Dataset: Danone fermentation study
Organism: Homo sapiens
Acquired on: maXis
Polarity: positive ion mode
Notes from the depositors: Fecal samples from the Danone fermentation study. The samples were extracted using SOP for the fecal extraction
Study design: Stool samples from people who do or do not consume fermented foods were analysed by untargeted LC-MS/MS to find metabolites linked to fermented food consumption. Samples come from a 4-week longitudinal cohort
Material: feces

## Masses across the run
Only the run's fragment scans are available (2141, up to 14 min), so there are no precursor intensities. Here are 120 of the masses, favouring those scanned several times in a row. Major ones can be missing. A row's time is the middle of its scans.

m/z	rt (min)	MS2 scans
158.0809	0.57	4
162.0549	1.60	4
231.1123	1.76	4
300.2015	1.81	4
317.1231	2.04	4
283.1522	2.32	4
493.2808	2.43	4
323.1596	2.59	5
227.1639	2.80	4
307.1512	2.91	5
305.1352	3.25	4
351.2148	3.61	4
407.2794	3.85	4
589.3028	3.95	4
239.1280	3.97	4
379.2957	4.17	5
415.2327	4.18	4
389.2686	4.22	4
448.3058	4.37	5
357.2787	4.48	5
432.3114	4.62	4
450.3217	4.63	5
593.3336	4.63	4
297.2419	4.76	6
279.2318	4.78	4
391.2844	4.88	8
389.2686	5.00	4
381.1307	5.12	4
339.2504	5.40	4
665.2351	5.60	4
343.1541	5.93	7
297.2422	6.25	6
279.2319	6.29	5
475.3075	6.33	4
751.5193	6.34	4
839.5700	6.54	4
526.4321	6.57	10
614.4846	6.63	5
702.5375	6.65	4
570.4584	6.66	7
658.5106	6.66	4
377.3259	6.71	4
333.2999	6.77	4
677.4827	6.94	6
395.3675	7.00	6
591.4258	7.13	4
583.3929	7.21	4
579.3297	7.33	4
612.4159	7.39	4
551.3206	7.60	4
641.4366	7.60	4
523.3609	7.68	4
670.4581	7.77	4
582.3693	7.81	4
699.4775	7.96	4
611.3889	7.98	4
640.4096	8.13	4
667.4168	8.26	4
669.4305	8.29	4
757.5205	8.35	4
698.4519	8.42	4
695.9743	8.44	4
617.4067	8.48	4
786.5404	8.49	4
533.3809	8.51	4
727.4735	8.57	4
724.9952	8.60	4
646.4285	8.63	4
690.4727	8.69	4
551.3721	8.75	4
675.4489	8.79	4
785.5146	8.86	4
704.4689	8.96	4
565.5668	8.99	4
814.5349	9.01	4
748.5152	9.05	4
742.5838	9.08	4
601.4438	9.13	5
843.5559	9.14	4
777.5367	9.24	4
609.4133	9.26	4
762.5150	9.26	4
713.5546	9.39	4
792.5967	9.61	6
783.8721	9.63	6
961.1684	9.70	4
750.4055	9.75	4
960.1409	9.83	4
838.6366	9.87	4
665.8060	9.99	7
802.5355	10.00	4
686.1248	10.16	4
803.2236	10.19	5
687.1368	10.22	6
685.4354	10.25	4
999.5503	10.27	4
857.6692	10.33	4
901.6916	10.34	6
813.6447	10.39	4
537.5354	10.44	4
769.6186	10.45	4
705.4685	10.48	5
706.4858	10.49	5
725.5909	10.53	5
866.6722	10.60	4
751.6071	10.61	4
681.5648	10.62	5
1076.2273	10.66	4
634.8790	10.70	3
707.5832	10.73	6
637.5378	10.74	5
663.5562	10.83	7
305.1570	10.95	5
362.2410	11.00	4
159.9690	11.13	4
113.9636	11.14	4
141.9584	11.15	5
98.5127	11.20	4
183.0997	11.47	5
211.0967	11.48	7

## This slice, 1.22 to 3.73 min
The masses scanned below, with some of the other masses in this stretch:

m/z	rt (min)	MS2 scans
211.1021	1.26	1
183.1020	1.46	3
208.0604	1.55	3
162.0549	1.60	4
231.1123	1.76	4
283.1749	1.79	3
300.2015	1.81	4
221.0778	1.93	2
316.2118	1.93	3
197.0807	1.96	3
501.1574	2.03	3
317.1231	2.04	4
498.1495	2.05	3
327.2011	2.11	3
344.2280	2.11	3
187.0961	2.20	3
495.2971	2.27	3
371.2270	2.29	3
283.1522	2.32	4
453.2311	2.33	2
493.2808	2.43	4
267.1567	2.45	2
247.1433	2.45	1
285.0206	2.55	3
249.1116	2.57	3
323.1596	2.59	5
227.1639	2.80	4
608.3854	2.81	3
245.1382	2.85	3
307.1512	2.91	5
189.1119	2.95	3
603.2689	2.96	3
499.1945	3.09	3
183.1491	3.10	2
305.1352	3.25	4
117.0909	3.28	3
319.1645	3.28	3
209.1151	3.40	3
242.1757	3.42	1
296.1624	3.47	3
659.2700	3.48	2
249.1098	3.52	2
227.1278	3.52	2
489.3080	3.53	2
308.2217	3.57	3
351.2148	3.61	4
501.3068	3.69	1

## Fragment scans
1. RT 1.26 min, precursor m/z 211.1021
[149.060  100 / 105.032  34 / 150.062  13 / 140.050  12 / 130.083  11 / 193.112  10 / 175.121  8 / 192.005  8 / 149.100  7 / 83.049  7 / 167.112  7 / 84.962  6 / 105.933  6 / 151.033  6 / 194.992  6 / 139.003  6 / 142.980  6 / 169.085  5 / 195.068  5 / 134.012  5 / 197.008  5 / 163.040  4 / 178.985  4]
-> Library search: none. No confident formula.

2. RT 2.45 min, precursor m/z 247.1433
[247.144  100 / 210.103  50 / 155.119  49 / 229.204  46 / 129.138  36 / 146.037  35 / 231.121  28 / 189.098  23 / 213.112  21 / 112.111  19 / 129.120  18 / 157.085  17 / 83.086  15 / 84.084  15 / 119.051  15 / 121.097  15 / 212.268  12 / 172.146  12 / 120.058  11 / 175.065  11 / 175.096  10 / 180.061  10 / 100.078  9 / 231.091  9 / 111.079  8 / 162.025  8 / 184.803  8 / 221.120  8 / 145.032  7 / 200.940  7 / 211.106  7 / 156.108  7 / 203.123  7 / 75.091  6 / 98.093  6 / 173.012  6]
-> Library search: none. No confident formula. By mass alone: 129.138 C7H17N2+, 121.097 C4H13N2O2+, 83.086 C6H11+, 75.091 C3H11N2+.

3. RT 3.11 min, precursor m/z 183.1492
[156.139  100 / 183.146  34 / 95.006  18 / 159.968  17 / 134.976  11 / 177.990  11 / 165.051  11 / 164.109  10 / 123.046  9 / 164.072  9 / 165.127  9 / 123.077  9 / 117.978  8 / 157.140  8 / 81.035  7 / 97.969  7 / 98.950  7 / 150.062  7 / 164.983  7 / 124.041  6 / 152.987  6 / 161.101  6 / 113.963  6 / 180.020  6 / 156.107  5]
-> Likely formula C10H18N2O ([M+H]+, ion C10H19N2O+). This scan alone may not settle the call. (p = 0.86).
Assigned peaks: 156.139 C9H18NO+ (HCN lost)

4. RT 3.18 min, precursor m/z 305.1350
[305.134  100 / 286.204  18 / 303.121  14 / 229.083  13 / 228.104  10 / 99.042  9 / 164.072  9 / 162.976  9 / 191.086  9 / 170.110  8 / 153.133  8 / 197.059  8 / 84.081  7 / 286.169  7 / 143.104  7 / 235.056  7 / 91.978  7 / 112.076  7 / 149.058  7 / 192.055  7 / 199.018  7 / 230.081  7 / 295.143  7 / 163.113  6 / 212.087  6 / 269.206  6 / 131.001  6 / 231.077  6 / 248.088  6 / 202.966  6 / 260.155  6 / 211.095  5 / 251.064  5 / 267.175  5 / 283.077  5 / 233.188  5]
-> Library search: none. No confident formula. By mass alone: 112.076 C6H10NO+, 84.081 C5H10N+. Commonly read as 84.081 (lysine or pipecolate immonium), though other structures fit.

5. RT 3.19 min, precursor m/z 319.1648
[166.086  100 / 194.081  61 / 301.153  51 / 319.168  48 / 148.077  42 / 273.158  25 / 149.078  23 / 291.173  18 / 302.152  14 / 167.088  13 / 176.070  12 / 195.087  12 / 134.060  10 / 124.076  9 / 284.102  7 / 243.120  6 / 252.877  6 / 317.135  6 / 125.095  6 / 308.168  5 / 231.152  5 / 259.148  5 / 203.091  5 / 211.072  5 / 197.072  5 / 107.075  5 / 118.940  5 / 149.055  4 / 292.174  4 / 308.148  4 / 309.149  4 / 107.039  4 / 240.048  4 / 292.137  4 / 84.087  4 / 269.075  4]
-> Likely formula C17H22N2O4 ([M+H]+, ion C17H23N2O4+). This scan alone may not settle the call. (p = 0.83).
Assigned peaks: 319.168 C17H23N2O4+ precursor | 273.158 C16H21N2O2+ (CH2O2 lost) | 194.081 C10H12NO3+ | 176.070 C10H10NO2+ | 166.086 C9H12NO2+ | 149.055 C4H9N2O4+ | 148.077 C9H10NO+ | 134.060 C8H8NO+ | 124.076 C7H10NO+

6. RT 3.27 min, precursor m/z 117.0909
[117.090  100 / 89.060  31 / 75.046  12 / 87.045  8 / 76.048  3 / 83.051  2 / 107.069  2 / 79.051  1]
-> Likely formula C6H12O2 ([M+H]+, ion C6H13O2+). This scan alone may not settle the call. (p = 0.93).
Assigned peaks: 117.090 C6H13O2+ precursor | 89.060 C4H9O2+ (C2H4 lost) | 87.045 C4H7O2+ (C2H6 lost)
Ranked candidates for C6H12O2 [M+H]+: hexanoate, CCCCCC(=O)O: 25% | 2-Methylvaleric Acid, CCCC(C)C(=O)O: 9% | CCC(C)CC(=O)O: 6% | 2-ethylbutyric acid, CCC(CC)C(=O)O: 5% | 4-Methylvaleric acid, CC(C)CCC(=O)O: 5% | other: 50%

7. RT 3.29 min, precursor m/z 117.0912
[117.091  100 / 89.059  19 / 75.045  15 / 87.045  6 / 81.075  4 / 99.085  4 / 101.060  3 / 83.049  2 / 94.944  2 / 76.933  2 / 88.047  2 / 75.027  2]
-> Likely formula C6H12O2 ([M+H]+, ion C6H13O2+). This scan alone may not settle the call. (p = 0.93).
Assigned peaks: 117.091 C6H13O2+ precursor | 101.060 C5H9O2+ (CH4 lost) | 89.059 C4H9O2+ (C2H4 lost) | 83.049 C5H7O+ | 75.045 C3H7O2+ (C3H6 lost)
Ranked candidates for C6H12O2 [M+H]+: hexanoate, CCCCCC(=O)O: 25% | 2-Methylvaleric Acid, CCCC(C)C(=O)O: 9% | CCC(C)CC(=O)O: 6% | 2-ethylbutyric acid, CCC(CC)C(=O)O: 5% | 4-Methylvaleric acid, CC(C)CCC(=O)O: 5% | other: 50%

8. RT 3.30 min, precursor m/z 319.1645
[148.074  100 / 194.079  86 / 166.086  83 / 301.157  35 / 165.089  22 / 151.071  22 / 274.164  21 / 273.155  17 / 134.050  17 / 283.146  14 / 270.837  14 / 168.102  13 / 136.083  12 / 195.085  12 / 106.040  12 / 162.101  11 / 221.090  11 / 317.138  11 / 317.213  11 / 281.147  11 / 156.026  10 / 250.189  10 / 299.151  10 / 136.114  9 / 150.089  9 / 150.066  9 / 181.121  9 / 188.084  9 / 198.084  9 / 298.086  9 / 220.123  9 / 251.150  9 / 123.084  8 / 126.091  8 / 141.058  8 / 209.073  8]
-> Tentative composition C17H23N2O4+.

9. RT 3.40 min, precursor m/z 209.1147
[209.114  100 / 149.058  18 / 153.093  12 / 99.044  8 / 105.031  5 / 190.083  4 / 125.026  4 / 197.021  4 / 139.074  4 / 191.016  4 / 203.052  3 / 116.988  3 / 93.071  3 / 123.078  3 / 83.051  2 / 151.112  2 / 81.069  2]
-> Likely formula C10H18O3 ([M+Na]+, ion C10H18NaO3+). (p = 0.82).
Assigned peaks: 209.114 C10H18NaO3+ precursor | 151.112 C10H15O+ | 149.058 C7H10NaO2+ (C3H8O lost) | 139.074 C6H12NaO2+ (C4H6O lost) | 123.078 C6H12NaO+ (C4H6O2 lost) | 105.031 C5H6NaO+ | 99.044 C5H7O2+ | 93.071 C7H9+ | 81.069 C6H9+
Ranked candidates for C10H18O3 [M+Na]+: Cyclobutyrol, CCC(C(=O)O)C1(O)CCCCC1: 32% | 2-propoxycyclohexane-1-carboxylic acid, CCCOC1CCCCC1C(=O)O: 6% | 2-Methylbutyl 3-hydroxy-2-methylidenebutanoate, C=C(C(=O)OCC(C)CC)C(C)O: 5% | other: 57%

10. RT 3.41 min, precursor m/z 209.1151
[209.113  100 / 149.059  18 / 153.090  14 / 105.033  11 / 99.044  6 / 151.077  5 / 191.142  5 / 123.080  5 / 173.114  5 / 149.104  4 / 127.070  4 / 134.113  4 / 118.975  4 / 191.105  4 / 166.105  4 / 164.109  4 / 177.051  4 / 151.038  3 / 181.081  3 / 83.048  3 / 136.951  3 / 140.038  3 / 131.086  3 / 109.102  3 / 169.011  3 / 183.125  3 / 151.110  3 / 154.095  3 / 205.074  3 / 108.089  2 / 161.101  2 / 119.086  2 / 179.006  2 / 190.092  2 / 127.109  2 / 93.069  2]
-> Tentative composition C10H18NaO3+. This scan alone may not settle the call.

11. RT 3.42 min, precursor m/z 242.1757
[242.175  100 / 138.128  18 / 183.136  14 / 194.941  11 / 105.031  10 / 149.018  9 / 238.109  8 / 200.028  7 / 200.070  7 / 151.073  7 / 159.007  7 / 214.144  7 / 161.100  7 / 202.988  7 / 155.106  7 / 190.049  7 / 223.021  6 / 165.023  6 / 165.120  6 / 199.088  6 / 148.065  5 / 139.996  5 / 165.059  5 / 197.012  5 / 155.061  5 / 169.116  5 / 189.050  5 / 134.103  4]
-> Tentative composition C13H24NO3+. This scan alone may not settle the call.

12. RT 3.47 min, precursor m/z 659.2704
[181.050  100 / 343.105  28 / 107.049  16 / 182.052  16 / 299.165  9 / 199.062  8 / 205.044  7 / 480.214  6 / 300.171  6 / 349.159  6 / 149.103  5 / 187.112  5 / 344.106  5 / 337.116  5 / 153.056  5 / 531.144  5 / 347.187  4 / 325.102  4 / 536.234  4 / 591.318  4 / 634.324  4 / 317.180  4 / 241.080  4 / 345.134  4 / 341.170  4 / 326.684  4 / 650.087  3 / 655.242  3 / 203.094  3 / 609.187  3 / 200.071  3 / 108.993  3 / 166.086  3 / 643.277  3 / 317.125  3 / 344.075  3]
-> Likely formula C34H42O13 ([M+H]+, ion C34H43O13+). This scan alone may not settle the call. (p = 0.71).
Assigned peaks: 349.159 C26H21O+ | 299.165 C19H23O3+ | 187.112 C13H15O+ | 181.050 C9H9O4+ | 107.049 C7H7O+

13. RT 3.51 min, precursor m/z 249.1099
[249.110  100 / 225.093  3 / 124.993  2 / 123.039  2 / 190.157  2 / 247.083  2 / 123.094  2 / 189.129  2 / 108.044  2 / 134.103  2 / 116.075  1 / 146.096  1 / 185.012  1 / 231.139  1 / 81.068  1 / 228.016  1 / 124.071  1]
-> Tentative composition C12H18NaO4+. This scan alone may not settle the call.

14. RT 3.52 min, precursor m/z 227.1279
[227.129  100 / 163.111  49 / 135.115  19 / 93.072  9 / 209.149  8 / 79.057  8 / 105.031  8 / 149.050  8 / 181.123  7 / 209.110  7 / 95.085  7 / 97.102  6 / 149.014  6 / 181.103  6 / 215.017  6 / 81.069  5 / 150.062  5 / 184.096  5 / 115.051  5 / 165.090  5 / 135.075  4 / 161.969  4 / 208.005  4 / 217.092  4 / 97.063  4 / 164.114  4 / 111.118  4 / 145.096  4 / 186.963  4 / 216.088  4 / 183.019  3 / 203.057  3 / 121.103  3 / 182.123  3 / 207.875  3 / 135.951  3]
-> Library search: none. No confident formula. Losses from the precursor: CH2O2 to 181.123, CH2O2 + H2O to 163.111, C5H8O4 to 95.085, C6H10O4 to 81.069. By mass alone: 163.111 C11H15O+.

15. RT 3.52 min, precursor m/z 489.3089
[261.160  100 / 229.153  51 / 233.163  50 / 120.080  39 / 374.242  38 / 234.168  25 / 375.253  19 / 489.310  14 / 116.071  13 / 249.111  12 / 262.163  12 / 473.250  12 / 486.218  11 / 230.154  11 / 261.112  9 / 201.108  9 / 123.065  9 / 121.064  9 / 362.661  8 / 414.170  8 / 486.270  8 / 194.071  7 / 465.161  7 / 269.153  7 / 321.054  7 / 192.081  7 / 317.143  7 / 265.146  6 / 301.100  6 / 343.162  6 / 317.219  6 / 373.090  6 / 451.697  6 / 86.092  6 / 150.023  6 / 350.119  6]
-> Tentative composition C26H41N4O5+. This scan alone may not settle the call. (p = 0.78).
Assigned peaks: 489.310 C26H41N4O5+ precursor | 269.153 C18H21O2+ | 261.160 C15H21N2O2+ | 261.112 C15H17O4+ | 249.111 C12H15N3O3+• | 194.071 C12H8N3+ | 192.081 C14H10N+ | 120.080 C8H10N+ | 116.071 C5H10NO2+

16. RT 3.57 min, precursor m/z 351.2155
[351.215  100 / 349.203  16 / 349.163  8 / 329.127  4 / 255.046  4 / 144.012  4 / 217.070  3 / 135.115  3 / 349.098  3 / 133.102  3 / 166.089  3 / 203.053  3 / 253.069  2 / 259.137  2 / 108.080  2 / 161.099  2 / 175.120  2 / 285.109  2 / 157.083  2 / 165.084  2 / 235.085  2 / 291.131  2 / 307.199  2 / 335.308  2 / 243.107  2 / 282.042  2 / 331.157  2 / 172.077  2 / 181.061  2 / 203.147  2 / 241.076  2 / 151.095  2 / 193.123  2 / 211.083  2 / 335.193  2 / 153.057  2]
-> Tentative composition C20H31O5+. This scan alone may not settle the call.

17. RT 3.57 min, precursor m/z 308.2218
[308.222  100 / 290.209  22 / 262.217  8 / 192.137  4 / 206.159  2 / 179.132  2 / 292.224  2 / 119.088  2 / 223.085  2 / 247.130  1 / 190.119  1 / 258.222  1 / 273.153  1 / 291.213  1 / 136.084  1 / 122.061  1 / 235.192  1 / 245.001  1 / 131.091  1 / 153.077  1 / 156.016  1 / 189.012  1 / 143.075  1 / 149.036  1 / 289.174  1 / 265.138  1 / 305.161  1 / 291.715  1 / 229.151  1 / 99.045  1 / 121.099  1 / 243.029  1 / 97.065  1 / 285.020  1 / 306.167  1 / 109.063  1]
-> Likely formula C18H29NO3 ([M+H]+, ion C18H30NO3+).

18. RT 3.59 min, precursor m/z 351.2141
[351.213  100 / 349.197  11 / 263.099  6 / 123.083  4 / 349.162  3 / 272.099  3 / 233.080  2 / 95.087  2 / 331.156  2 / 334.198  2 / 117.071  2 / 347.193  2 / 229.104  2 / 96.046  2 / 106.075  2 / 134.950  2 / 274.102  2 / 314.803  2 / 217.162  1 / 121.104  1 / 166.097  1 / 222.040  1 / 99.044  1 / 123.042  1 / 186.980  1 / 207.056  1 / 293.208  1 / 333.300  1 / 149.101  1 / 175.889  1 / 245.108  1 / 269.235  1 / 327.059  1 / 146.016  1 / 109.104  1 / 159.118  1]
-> Tentative composition C18H32NaO5+. This scan alone may not settle the call.

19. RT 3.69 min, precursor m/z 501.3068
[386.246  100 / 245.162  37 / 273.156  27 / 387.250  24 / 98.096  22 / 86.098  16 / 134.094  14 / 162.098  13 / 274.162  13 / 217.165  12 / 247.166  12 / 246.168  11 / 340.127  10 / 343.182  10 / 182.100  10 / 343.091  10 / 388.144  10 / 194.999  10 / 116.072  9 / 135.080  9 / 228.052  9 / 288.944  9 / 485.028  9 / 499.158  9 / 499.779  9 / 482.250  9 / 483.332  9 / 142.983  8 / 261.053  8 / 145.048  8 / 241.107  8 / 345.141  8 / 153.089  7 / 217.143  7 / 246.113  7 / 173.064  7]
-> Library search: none. No confident formula. By mass alone: 135.080 C9H11O+, 98.096 C6H12N+.

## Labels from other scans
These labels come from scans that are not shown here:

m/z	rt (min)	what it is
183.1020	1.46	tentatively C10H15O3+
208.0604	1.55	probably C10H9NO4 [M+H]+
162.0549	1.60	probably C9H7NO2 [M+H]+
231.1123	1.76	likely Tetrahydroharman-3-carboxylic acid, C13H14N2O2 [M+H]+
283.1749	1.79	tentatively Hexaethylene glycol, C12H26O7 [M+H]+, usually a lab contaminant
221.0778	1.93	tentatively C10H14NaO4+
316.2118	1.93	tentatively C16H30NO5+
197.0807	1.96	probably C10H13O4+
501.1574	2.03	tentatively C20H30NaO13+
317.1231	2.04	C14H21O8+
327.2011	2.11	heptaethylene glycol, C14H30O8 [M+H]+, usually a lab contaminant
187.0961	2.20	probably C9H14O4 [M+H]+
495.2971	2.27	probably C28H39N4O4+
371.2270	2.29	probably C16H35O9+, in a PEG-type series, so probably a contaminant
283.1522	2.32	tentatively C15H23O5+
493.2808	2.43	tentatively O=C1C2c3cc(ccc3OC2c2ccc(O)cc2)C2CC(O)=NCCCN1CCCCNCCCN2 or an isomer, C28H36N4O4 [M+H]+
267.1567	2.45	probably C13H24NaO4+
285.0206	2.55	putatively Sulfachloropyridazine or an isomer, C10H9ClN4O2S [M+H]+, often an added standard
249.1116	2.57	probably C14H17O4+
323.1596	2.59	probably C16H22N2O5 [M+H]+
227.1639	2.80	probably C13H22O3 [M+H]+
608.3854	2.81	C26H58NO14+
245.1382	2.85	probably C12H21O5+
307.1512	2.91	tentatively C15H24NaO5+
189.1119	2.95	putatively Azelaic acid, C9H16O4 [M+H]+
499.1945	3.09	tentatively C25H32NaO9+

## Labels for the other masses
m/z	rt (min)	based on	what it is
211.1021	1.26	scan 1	no label
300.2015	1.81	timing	probably [M+NH4]+ of the molecule that gives 283.1749 (tentatively Hexaethylene glycol), usually a lab contaminant
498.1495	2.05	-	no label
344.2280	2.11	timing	probably [M+NH4]+ of the molecule that gives 327.2011 (heptaethylene glycol), usually a lab contaminant
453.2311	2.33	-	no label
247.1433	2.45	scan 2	no label
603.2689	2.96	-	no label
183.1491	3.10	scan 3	probably C10H18N2O [M+H]+
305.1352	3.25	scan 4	no label
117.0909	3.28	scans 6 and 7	probably C6H12O2 [M+H]+
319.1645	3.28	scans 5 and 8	probably C17H22N2O4 [M+H]+
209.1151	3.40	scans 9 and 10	probably C10H18O3 [M+Na]+
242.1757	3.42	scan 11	tentatively C13H24NO3+
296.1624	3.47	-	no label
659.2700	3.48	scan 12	probably C34H42O13 [M+H]+
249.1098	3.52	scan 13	tentatively C12H18NaO4+
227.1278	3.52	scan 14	no label
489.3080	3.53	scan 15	tentatively C26H41N4O5+
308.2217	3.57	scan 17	probably C18H29NO3 [M+H]+
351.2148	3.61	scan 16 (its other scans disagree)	tentatively C20H31O5+
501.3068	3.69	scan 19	no label

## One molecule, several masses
- At 1.79 min, 2 masses probably come from one molecule, tentatively Hexaethylene glycol (C12H26O7), usually a lab contaminant: 283.1749 [M+H]+ and 300.2015 [M+NH4]+.
- At 2.11 min, 2 masses probably come from one molecule, heptaethylene glycol (C14H30O8), usually a lab contaminant: 327.2011 [M+H]+ and 344.2280 [M+NH4]+.